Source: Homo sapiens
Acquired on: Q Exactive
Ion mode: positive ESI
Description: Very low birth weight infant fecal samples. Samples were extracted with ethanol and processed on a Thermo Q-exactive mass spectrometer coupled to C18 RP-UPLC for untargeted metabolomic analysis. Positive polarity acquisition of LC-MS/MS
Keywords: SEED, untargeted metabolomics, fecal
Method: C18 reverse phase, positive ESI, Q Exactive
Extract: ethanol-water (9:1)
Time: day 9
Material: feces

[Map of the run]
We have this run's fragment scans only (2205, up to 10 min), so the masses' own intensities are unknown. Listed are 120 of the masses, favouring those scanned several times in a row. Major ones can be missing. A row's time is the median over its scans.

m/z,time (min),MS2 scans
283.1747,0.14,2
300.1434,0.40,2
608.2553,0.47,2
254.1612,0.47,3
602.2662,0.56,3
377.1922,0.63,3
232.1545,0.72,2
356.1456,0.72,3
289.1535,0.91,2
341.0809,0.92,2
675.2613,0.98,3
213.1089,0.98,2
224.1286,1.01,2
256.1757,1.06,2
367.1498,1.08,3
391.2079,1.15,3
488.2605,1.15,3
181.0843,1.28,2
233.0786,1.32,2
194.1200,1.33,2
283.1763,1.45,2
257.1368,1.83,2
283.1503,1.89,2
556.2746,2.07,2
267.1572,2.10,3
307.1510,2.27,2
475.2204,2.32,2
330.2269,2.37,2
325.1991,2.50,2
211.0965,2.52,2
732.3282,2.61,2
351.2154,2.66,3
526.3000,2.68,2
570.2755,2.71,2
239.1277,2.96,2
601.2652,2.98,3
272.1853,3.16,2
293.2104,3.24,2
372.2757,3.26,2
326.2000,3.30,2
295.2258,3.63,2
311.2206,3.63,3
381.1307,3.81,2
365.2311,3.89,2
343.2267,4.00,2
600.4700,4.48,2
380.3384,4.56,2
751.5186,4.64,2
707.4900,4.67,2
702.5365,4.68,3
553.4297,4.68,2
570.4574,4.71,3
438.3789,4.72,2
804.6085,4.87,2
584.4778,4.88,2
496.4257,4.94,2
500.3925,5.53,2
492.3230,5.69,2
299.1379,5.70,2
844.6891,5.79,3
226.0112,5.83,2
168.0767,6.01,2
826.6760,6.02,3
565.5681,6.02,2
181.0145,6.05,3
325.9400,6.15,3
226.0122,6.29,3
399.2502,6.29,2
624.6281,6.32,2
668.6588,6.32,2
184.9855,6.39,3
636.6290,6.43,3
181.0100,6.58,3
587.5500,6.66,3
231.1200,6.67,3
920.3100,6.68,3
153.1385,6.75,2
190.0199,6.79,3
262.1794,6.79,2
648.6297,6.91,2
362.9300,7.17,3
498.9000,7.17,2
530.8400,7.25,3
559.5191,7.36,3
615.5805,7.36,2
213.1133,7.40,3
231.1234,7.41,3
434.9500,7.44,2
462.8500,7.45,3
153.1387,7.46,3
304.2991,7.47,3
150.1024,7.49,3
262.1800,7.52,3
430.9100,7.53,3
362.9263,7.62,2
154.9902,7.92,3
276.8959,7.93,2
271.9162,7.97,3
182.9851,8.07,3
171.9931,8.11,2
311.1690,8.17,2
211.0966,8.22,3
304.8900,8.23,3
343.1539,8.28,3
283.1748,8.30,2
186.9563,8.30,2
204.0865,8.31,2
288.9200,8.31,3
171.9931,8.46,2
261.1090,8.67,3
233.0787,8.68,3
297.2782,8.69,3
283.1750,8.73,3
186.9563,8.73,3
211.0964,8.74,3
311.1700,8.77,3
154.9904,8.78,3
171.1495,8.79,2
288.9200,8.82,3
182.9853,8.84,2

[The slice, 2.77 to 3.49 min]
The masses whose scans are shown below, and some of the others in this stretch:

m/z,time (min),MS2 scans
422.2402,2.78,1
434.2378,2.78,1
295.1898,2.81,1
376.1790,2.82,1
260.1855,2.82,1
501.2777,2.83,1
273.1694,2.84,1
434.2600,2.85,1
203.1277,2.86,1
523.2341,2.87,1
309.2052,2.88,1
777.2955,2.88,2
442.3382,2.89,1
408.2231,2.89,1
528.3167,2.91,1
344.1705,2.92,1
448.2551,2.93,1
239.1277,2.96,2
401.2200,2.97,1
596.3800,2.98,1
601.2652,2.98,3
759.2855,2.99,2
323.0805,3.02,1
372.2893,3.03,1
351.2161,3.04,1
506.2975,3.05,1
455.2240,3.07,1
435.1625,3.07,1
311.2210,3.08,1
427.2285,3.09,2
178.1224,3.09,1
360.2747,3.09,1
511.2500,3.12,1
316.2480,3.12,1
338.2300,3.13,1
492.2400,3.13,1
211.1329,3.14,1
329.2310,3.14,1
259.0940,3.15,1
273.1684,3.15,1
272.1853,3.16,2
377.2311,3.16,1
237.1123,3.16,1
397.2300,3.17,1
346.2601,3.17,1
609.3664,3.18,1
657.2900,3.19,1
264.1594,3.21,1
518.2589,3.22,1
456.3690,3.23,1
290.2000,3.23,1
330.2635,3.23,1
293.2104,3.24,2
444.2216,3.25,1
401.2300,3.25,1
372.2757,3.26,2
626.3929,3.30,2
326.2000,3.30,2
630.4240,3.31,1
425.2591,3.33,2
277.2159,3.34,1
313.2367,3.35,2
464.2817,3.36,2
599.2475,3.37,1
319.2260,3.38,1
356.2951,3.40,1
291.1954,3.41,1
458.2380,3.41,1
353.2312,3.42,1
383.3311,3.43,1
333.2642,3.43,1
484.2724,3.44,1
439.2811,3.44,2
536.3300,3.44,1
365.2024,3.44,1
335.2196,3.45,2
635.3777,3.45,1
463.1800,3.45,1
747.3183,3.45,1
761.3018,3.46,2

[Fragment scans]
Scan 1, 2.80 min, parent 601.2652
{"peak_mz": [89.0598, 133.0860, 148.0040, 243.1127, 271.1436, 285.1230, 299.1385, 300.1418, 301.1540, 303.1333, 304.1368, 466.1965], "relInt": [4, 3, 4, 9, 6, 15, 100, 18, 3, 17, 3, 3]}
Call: Likely formula C33H36N4O7 ([M+H]+, ion C33H37N4O7+). (p = 0.93).
Peaks: 303.1333 C16H19N2O4+; 299.1385 C17H19N2O3+; 285.1230 C16H17N2O3+; 271.1436 C16H19N2O2+; 243.1127 C14H15N2O2+

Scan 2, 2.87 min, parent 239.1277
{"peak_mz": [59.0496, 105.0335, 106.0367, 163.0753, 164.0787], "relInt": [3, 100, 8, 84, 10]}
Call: Likely formula C13H18O4 ([M+H]+, ion C13H19O4+). (p = 0.96). Likely class: Benzene and substituted derivatives.
Peaks: 163.0753 C10H11O2+ loss of C3H8O2; 105.0335 C7H5O+ loss of C6H14O3

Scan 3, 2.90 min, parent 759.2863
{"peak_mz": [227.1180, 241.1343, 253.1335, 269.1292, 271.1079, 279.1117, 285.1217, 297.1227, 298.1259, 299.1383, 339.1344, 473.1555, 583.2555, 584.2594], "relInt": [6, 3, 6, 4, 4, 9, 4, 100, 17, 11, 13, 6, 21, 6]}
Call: Likely formula C39H42N4O12 ([M+H]+, ion C39H43N4O12+). (p = 0.88).
Peaks: 583.2555 C33H35N4O6+ loss of C6H8O6; 473.1555 C23H25N2O9+; 339.1344 C19H19N2O4+; 299.1383 C17H19N2O3+; 297.1227 C17H17N2O3+; 279.1117 C17H15N2O2+; 269.1292 C16H17N2O2+; 253.1335 C16H17N2O+; 227.1180 C14H15N2O+

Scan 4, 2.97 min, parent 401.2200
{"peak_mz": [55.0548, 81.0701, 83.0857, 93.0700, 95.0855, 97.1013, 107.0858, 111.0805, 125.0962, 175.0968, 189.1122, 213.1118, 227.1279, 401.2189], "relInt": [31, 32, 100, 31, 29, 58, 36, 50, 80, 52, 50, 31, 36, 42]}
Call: Ion formula probably C20H33O8+. (p = 0.70).
Peaks: 401.2189 C20H33O8+ precursor; 227.1279 C12H19O4+ loss of C8H14O4; 213.1118 C11H17O4+ loss of C9H16O4; 189.1122 C9H17O4+; 175.0968 C8H15O4+; 125.0962 C8H13O+; 111.0805 C7H11O+; 107.0858 C8H11+; 97.1013 C7H13+; 95.0855 C7H11+; 93.0700 C7H9+; 83.0857 C6H11+; 81.0701 C6H9+; 55.0548 C4H7+

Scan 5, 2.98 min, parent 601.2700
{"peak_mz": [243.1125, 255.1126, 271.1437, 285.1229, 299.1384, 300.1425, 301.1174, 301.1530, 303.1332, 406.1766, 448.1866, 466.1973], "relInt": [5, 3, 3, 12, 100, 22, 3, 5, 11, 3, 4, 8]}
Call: Likely formula C33H36N4O7 ([M+H]+, ion C33H37N4O7+). (p = 0.94).
Peaks: 466.1973 C25H28N3O6+ loss of C8H9NO; 303.1332 C16H19N2O4+; 301.1530 C17H21N2O3+; 299.1384 C17H19N2O3+; 285.1229 C16H17N2O3+; 243.1125 C14H15N2O2+

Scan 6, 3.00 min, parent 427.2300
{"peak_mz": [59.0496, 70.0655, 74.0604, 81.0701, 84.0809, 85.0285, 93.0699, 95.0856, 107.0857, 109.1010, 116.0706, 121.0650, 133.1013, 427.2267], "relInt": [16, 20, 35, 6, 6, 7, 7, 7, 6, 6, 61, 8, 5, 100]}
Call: By mass alone: 133.1013 C10H13+, 116.0706 C5H10NO2+, 109.1010 C8H13+, 107.0857 C8H11+, 95.0856 C7H11+, 93.0699 C7H9+, 85.0285 C4H5O2+, 84.0809 C5H10N+, 81.0701 C6H9+, 74.0604 C3H8NO+, 70.0655 C4H8N+, 59.0496 C3H7O+.

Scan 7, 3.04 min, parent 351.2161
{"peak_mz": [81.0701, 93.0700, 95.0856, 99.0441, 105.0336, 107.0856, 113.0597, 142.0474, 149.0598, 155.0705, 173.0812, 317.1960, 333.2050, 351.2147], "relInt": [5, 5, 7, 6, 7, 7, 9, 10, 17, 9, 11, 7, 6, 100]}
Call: Likely formula C18H32O5 ([M+Na]+, ion C18H32NaO5+). (p = 0.74).
Peaks: 351.2147 C18H32NaO5+ precursor; 333.2050 C18H30NaO4+ loss of H2O; 173.0812 C8H13O4+ loss of C10H19NaO; 155.0705 C8H11O3+ loss of C10H21NaO2; 149.0598 C9H9O2+; 113.0597 C6H9O2+; 107.0856 C8H11+; 105.0336 C7H5O+; 99.0441 C5H7O2+; 95.0856 C7H11+; 93.0700 C7H9+; 81.0701 C6H9+

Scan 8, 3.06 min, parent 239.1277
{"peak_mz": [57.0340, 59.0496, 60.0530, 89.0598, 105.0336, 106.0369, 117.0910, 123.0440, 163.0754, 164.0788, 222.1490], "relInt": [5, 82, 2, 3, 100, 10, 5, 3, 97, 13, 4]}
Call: Likely formula C13H18O4 ([M+H]+, ion C13H19O4+). (p = 0.97). Likely class: Benzene and substituted derivatives.
Candidates for C13H18O4 [M+H]+, with the chance of each: 1-(2-hydroxypropoxy)propan-2-yl benzoate, CC(O)COCC(C)OC(=O)c1ccccc1: 0.10; something else: 0.90
Peaks: 163.0754 C10H11O2+ loss of C3H8O2; 117.0910 C6H13O2+ loss of C7H6O2; 105.0336 C7H5O+ loss of C6H14O3; 59.0496 C3H7O+ loss of C10H12O3; 57.0340 C3H5O+ loss of C10H14O3

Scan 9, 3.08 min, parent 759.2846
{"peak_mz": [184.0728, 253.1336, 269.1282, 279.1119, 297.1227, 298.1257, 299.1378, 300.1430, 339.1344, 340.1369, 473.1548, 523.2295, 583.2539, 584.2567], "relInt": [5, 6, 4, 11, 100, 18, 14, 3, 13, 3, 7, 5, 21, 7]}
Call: Likely formula C39H42N4O12 ([M+H]+, ion C39H43N4O12+). (p = 0.87).
Peaks: 473.1548 C23H25N2O9+; 339.1344 C19H19N2O4+; 299.1378 C17H19N2O3+; 297.1227 C17H17N2O3+; 279.1119 C17H15N2O2+; 269.1282 C16H17N2O2+; 253.1336 C16H17N2O+

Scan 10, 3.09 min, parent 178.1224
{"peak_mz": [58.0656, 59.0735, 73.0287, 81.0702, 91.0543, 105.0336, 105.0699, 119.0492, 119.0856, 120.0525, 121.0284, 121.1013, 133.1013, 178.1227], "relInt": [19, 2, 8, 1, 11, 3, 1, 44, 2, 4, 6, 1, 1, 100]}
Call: The ion is C11H16NO+. (p = 1.00).
Candidates for C11H16NO [M]+, with the chance of each: (2-formylphenyl)methyl-trimethylazanium, C[N+](C)(C)Cc1ccccc1C=O: 0.16; trimethyl(phenacyl)azanium, C[N+](C)(C)CC(=O)c1ccccc1: 0.09; (3-formylphenyl)methyl-trimethylazanium, C[N+](C)(C)Cc1cccc(C=O)c1: 0.06; something else: 0.69
Peaks: 178.1227 C11H16NO+ precursor; 119.0492 C8H7O+ loss of C3H9N; 105.0336 C7H5O+ loss of C4H11N; 91.0543 C7H7+ loss of C4H9NO; 58.0656 C3H8N+ loss of C8H8O

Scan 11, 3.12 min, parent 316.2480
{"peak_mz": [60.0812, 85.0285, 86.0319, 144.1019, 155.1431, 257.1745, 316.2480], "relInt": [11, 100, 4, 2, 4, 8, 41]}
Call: [M+H]+ of CAR 10:0, C17H33NO4; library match, given at the level the spectrum supports.
Peaks: 316.2480 C17H34NO4+ precursor; 257.1745 C14H25O4+ loss of C3H9N; 155.1431 C10H19O+ loss of C7H15NO3; 144.1019 C7H14NO2+ loss of C10H20O2; 85.0285 C4H5O2+; 60.0812 C3H10N+

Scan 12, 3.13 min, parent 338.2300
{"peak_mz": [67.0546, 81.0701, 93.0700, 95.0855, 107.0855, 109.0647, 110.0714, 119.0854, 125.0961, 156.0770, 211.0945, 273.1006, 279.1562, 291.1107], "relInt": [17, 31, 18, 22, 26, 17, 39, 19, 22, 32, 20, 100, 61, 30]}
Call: Appears at about the same time as scan 11, and together they fit one molecule, C17H33NO4, as [M+H]+ there and [M+Na]+ here. So this ion is probably C17H33NNaO4+.
Peaks: 279.1562 C14H24NaO4+ loss of C3H9N; 211.0945 C9H16NaO4+ loss of C8H17N; 125.0961 C8H13O+; 119.0854 C9H11+; 109.0647 C7H9O+; 107.0855 C8H11+; 95.0855 C7H11+; 93.0700 C7H9+; 81.0701 C6H9+; 67.0546 C5H7+

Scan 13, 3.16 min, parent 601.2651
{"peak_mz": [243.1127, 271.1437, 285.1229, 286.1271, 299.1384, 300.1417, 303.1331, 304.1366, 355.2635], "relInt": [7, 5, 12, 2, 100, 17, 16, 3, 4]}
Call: Likely formula C33H36N4O7 ([M+H]+, ion C33H37N4O7+). (p = 0.95).
Peaks: 303.1331 C16H19N2O4+; 299.1384 C17H19N2O3+; 285.1229 C16H17N2O3+; 271.1437 C16H19N2O2+; 243.1127 C14H15N2O2+

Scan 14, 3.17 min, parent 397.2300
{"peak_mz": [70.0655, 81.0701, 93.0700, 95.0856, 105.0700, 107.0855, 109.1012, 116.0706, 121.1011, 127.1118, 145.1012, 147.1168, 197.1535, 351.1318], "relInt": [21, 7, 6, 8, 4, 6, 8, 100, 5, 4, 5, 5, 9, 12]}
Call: By mass alone: 121.1011 C9H13+, 116.0706 C5H10NO2+, 109.1012 C8H13+, 107.0855 C8H11+, 95.0856 C7H11+, 93.0700 C7H9+, 81.0701 C6H9+, 70.0655 C4H8N+.

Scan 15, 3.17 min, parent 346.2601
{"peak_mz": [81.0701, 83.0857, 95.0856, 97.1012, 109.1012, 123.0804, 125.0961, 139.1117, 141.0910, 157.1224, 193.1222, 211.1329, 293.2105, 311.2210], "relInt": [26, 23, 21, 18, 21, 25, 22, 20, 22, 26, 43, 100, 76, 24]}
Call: Likely formula C18H32O5 ([M+NH4]+, ion C18H36NO5+). (p = 0.99).
Peaks: 311.2210 C18H31O4+ loss of H2O + NH3; 293.2105 C18H29O3+ loss of 2 H2O + NH3; 157.1224 C9H17O2+ loss of C9H19NO3; 141.0910 C8H13O2+; 139.1117 C9H15O+; 125.0961 C8H13O+; 123.0804 C8H11O+; 109.1012 C8H13+; 97.1012 C7H13+; 95.0856 C7H11+; 83.0857 C6H11+; 81.0701 C6H9+

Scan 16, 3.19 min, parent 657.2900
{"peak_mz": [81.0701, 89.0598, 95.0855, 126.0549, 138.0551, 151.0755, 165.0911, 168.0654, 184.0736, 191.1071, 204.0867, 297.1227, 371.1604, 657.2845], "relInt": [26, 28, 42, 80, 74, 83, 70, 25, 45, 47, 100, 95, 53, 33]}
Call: By mass alone: 95.0855 C7H11+, 89.0598 C4H9O2+, 81.0701 C6H9+.

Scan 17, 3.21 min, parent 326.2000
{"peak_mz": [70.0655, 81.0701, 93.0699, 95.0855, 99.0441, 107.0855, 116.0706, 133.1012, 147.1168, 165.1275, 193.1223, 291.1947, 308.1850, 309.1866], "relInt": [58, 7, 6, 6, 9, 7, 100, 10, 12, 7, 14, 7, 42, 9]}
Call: By mass alone: 147.1168 C11H15+, 133.1012 C10H13+, 116.0706 C5H10NO2+, 107.0855 C8H11+, 95.0855 C7H11+, 93.0699 C7H9+, 81.0701 C6H9+, 70.0655 C4H8N+.

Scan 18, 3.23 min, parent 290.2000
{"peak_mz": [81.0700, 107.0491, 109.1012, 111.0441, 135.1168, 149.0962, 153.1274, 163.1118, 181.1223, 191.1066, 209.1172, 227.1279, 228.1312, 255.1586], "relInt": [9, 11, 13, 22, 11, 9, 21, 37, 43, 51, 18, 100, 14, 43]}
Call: By mass alone: 109.1012 C8H13+, 81.0700 C6H9+.

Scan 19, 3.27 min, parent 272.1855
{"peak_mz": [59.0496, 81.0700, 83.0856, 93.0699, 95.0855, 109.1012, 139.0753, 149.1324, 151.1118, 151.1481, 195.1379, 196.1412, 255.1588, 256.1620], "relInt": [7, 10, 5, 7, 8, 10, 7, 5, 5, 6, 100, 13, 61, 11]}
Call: The ion is C14H26NO4+. (p = 1.00).
Peaks: 255.1588 C14H23O4+ loss of NH3; 195.1379 C12H19O2+ loss of C2H7NO2; 151.1481 C11H19+ loss of C3H7NO4; 151.1118 C10H15O+ loss of C4H11NO3; 149.1324 C11H17+ loss of C3H9NO4; 139.0753 C8H11O2+ loss of C6H15NO2; 109.1012 C8H13+ loss of C6H13NO4; 95.0855 C7H11+ loss of C7H15NO4; 93.0699 C7H9+ loss of C7H17NO4; 83.0856 C6H11+ loss of C8H15NO4; 81.0700 C6H9+ loss of C8H17NO4; 59.0496 C3H7O+

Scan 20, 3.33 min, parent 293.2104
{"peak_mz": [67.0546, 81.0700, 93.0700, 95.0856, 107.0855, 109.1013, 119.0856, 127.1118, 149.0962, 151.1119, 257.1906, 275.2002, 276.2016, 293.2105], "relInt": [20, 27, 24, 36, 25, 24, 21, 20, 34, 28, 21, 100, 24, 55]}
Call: Elutes with scan 15, and together they fit one molecule, C18H32O5, as [M+NH4]+ there and [M+H-2H2O]+ here. That would make the ion C18H29O3+.
Peaks: 293.2105 C18H29O3+ precursor; 275.2002 C18H27O2+ loss of H2O; 257.1906 C18H25O+ loss of 2 H2O; 151.1119 C10H15O+ loss of C8H14O2; 149.0962 C10H13O+ loss of C8H16O2; 127.1118 C8H15O+ loss of C10H14O2; 119.0856 C9H11+ loss of C9H18O3; 109.1013 C8H13+ loss of C10H16O3; 107.0855 C8H11+ loss of C10H18O3; 95.0856 C7H11+ loss of C11H18O3; 93.0700 C7H9+; 81.0700 C6H9+; 67.0546 C5H7+

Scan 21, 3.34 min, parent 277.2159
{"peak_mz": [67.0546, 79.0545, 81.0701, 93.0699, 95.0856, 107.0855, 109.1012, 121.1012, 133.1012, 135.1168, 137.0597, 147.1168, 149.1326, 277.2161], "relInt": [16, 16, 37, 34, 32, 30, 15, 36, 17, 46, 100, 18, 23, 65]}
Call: The ion is C18H29O2+. (p = 1.00).
Peaks: 277.2161 C18H29O2+ precursor; 149.1326 C11H17+ loss of C7H12O2; 147.1168 C11H15+ loss of C7H14O2; 137.0597 C8H9O2+ loss of C10H20; 135.1168 C10H15+ loss of C8H14O2; 133.1012 C10H13+ loss of C8H16O2; 121.1012 C9H13+ loss of C9H16O2; 109.1012 C8H13+ loss of C10H16O2; 107.0855 C8H11+ loss of C10H18O2; 95.0856 C7H11+ loss of C11H18O2; 93.0699 C7H9+ loss of C11H20O2; 81.0701 C6H9+ loss of C12H20O2; 79.0545 C6H7+ loss of C12H22O2; 67.0546 C5H7+

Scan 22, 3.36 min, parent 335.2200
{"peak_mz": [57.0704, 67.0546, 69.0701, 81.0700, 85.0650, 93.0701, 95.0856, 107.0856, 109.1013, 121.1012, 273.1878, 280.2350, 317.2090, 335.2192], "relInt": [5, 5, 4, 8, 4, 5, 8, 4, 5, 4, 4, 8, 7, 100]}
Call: Ion formula probably C18H32NaO4+. (p = 0.90).
Peaks: 335.2192 C18H32NaO4+ precursor; 317.2090 C18H30NaO3+ loss of H2O; 121.1012 C9H13+; 109.1013 C8H13+; 107.0856 C8H11+; 95.0856 C7H11+; 93.0701 C7H9+; 85.0650 C5H9O+; 81.0700 C6H9+; 69.0701 C5H9+; 67.0546 C5H7+; 57.0704 C4H9+

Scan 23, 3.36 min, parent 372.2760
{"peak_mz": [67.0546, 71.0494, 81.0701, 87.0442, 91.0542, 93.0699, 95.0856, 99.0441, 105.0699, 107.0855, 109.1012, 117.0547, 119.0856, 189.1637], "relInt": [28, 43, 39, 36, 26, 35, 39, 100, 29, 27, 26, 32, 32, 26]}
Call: Likely formula C20H34O5 ([M+NH4]+, ion C20H38NO5+). (p = 0.94).
Peaks: 189.1637 C14H21+; 119.0856 C9H11+; 117.0547 C5H9O3+; 109.1012 C8H13+; 107.0855 C8H11+; 105.0699 C8H9+; 99.0441 C5H7O2+; 95.0856 C7H11+; 93.0699 C7H9+; 91.0542 C7H7+; 87.0442 C4H7O2+; 81.0701 C6H9+; 71.0494 C4H7O+; 67.0546 C5H7+

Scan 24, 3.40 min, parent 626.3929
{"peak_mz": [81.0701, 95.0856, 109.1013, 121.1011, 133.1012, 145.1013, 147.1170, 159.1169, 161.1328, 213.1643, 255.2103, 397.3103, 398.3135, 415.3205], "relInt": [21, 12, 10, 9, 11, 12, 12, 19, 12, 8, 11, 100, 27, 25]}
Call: Likely formula C33H52O10 ([M+NH4]+, ion C33H56NO10+). (p = 0.94).
Peaks: 415.3205 C27H43O3+; 397.3103 C27H41O2+; 255.2103 C19H27+; 213.1643 C16H21+; 161.1328 C12H17+; 159.1169 C12H15+; 147.1170 C11H15+; 145.1013 C11H13+; 133.1012 C10H13+; 121.1011 C9H13+; 109.1013 C8H13+; 95.0856 C7H11+; 81.0701 C6H9+

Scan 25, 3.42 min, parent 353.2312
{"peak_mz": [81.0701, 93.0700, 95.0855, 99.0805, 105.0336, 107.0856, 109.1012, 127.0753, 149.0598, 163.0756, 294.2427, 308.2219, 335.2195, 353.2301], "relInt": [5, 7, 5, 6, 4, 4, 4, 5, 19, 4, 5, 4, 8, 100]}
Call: Ion formula probably C18H34NaO5+. (p = 0.79).
Peaks: 353.2301 C18H34NaO5+ precursor; 335.2195 C18H32NaO4+ loss of H2O; 163.0756 C10H11O2+; 149.0598 C9H9O2+; 127.0753 C7H11O2+; 109.1012 C8H13+; 107.0856 C8H11+; 105.0336 C7H5O+; 99.0805 C6H11O+; 95.0855 C7H11+; 93.0700 C7H9+; 81.0701 C6H9+

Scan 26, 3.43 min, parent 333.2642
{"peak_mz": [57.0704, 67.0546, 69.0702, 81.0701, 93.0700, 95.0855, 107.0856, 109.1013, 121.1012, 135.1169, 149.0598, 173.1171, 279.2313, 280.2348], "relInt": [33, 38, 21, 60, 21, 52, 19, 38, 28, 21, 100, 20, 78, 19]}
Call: The ion is C18H37O5+. (p = 1.00). Likely class: Fatty Acyls.
Peaks: 279.2313 C18H31O2+ loss of 3 H2O; 173.1171 C9H17O3+ loss of C9H20O2; 135.1169 C10H15+; 121.1012 C9H13+; 109.1013 C8H13+; 107.0856 C8H11+; 95.0855 C7H11+; 93.0700 C7H9+; 81.0701 C6H9+; 69.0702 C5H9+; 67.0546 C5H7+; 57.0704 C4H9+

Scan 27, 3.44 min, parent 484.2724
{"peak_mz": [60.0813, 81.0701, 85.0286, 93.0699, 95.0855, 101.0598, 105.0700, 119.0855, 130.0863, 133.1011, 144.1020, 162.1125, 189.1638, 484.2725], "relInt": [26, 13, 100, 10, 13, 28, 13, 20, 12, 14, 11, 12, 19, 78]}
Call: Ion formula probably C21H42NO11+. This spectrum alone may not be enough to confirm it. (p = 0.62).
Peaks: 484.2725 C21H42NO11+ precursor; 189.1638 C14H21+; 162.1125 C7H16NO3+; 133.1011 C10H13+; 119.0855 C9H11+; 105.0700 C8H9+; 101.0598 C5H9O2+; 95.0855 C7H11+; 93.0699 C7H9+; 85.0286 C4H5O2+; 81.0701 C6H9+

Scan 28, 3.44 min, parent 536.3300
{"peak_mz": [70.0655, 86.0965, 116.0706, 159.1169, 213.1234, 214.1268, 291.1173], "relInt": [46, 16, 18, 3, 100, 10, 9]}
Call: Ion formula probably C28H46N3O7+. (p = 0.68).
Peaks: 213.1234 C10H17N2O3+; 116.0706 C5H10NO2+; 86.0965 C5H12N+; 70.0655 C4H8N+

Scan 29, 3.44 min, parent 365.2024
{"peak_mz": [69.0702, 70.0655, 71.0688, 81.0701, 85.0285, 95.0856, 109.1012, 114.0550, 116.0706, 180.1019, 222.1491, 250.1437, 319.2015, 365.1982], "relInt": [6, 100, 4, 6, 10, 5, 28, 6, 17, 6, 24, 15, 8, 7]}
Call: By mass alone: 116.0706 C5H10NO2+, 114.0550 C5H8NO2+, 109.1012 C8H13+, 95.0856 C7H11+, 85.0285 C4H5O2+, 81.0701 C6H9+, 70.0655 C4H8N+, 69.0702 C5H9+.

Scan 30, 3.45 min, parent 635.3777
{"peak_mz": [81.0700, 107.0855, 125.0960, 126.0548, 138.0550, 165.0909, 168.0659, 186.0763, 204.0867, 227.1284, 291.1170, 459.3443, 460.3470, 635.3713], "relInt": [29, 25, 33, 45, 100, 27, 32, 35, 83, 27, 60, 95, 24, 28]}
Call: Ion formula probably C35H55O10+. This scan alone may not settle the call. (p = 0.71).
Peaks: 459.3443 C29H47O4+ loss of C6H8O6; 291.1170 C23H15+; 227.1284 C12H19O4+; 165.0909 C10H13O2+; 125.0960 C8H13O+; 107.0855 C8H11+; 81.0700 C6H9+

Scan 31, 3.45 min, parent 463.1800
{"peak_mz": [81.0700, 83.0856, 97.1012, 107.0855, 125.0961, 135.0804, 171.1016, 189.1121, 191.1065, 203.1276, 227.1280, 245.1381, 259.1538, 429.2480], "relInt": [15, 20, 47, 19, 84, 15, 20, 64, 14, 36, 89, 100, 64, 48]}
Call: By mass alone: 107.0855 C8H11+, 97.1012 C7H13+, 83.0856 C6H11+, 81.0700 C6H9+. Tentative formulas, best first: C20H31O12+, score 0.49.

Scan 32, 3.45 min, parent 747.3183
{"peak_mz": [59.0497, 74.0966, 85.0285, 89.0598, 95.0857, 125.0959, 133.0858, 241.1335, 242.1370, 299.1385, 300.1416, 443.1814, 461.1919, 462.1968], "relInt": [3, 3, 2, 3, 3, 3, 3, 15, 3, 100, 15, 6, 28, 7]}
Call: [M+H]+ of C39H46N4O11; a weak lead is C=CC1=C(C)C(=Cc2[nH]c(Cc3[nH]c(C=C4NC(=O)C(C)=C4C=C)c(C)c3CCC(=O)OCC3OC(O)C(O)C(O)C3O)c(CCC(=O)O)c2C)NC1=O or something close to it. (p = 0.52).
Candidates for C39H46N4O11 [M+H]+, with the chance of each: C=CC1=C(C)C(=Cc2[nH]c(Cc3[nH]c(C=C4NC(=O)C(C)=C4C=C)c(C)c3CCC(=O)OCC3OC(O)C(O)C(O)C3O)c(CCC(=O)O)c2C)NC1=O: 0.08; C=CC1=C(C)C(=Cc2[nH]c(Cc3[nH]c(C=C4NC(=O)C(C)=C4C=C)c(C)c3CCC(=O)O)c(CCC(=O)OC3OC(CO)C(O)C(O)C3O)c2C)NC1=O: 0.08; C=CC1=C(C)C(=Cc2[nH]c(Cc3[nH]c(C=C4NC(=O)C(C)=C4C=C)c(C)c3CCC(=O)O)c(CCC(=O)OC3C(O)OC(CO)C(O)C3O)c2C)NC1=O (in silico): 0.03; something else: 0.81
Peaks: 461.1919 C23H29N2O8+; 443.1814 C23H27N2O7+; 299.1385 C17H19N2O3+; 241.1335 C15H17N2O+

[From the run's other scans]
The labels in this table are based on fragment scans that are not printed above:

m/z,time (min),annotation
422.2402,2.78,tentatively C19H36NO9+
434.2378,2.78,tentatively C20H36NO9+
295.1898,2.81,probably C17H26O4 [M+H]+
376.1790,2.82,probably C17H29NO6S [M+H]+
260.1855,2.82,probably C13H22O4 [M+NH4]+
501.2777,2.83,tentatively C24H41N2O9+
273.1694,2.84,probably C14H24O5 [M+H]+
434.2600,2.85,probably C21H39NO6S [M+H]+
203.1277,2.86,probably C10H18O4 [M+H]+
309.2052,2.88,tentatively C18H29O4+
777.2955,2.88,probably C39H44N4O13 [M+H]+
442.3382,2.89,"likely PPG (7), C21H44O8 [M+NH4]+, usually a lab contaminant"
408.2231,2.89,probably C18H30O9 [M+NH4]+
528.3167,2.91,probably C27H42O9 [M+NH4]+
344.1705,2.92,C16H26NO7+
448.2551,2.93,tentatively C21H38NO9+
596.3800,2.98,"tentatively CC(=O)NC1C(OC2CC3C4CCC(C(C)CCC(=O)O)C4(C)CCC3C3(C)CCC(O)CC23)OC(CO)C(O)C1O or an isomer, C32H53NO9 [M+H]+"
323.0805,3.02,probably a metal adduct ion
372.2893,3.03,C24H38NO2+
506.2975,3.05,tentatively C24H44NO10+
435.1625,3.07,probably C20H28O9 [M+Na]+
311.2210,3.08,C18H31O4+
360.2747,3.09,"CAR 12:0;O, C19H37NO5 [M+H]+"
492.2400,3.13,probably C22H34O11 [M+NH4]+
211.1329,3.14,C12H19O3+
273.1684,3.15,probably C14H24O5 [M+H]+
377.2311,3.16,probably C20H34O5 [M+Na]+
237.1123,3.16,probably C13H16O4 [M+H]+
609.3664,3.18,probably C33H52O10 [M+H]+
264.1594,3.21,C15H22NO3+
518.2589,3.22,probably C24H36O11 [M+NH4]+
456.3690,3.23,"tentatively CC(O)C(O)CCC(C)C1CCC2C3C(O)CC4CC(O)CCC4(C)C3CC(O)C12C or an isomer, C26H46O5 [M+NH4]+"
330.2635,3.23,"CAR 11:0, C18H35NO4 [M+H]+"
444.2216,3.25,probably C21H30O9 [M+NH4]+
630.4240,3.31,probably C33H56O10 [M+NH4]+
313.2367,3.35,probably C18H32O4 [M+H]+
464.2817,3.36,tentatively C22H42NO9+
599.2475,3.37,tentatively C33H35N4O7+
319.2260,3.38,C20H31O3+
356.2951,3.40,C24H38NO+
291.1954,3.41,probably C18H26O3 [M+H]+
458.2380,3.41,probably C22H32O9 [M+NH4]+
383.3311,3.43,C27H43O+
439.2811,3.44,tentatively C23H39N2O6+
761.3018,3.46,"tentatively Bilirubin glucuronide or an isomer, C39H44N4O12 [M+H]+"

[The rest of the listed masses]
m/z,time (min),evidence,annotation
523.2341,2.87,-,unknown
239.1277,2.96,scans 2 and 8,probably C13H18O4 [M+H]+
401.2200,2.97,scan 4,tentatively C20H33O8+
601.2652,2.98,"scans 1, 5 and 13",probably C33H36N4O7 [M+H]+
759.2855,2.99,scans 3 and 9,probably C39H42N4O12 [M+H]+
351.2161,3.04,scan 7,probably C18H32O5 [M+Na]+
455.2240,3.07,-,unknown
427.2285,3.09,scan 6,unknown
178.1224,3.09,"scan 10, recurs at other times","C11H16NO+ (perhaps background, or a peak's tail)"
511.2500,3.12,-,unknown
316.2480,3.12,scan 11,"putatively CAR 10:0, C17H33NO4 [M+H]+"
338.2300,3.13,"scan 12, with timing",probably [M+Na]+ of the molecule that gives 316.2480 (putatively CAR 10:0)
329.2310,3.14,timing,probably [M+H]+ of the molecule that gives 346.2601 (C18H32O5)
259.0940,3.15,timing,probably [M+Na]+ of the molecule that gives 237.1123 (C13H16O4)
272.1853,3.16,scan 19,C14H26NO4+
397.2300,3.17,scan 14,unknown
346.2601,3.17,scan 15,probably C18H32O5 [M+NH4]+
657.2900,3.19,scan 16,unknown
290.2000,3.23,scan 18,unknown
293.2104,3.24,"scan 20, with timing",probably [M+H-2H2O]+ of the molecule that gives 346.2601 (C18H32O5)
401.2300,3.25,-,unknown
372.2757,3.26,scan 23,probably C20H34O5 [M+NH4]+
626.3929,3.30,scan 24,probably C33H52O10 [M+NH4]+
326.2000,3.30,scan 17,unknown
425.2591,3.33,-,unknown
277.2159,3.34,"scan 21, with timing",probably [M+H-2H2O]+ of the molecule that gives 313.2367 (C18H32O4)
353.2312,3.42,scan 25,tentatively C18H34NaO5+
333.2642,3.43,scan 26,C18H37O5+
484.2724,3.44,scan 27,tentatively C21H42NO11+
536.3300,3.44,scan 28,tentatively C28H46N3O7+
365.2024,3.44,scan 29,unknown
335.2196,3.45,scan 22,tentatively C18H32NaO4+
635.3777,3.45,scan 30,tentatively C35H55O10+
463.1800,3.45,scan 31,unknown
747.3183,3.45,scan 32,"tentatively C=CC1=C(C)C(=Cc2[nH]c(Cc3[nH]c(C=C4NC(=O)C(C)=C4C=C)c(C)c3CCC(=O)OCC3OC(O)C(O)C(O)C3O)c(CCC(=O)O)c2C)NC1=O or an isomer, C39H46N4O11 [M+H]+"

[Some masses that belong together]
- At 3.12 min, 2 masses probably come from one molecule, putatively CAR 10:0 (C17H33NO4): 316.2480 [M+H]+ and 338.2300 [M+Na]+.
- At 3.16 min, 2 masses probably come from one molecule, C13H16O4: 237.1123 [M+H]+ and 259.0940 [M+Na]+.
- At 3.17 min, 3 masses probably come from one molecule, C18H32O5: 346.2601 [M+NH4]+, 329.2310 [M+H]+ and 293.2104 [M+H-2H2O]+.
- At 3.35 min, 2 masses probably come from one molecule, C18H32O4: 313.2367 [M+H]+ and 277.2159 [M+H-2H2O]+.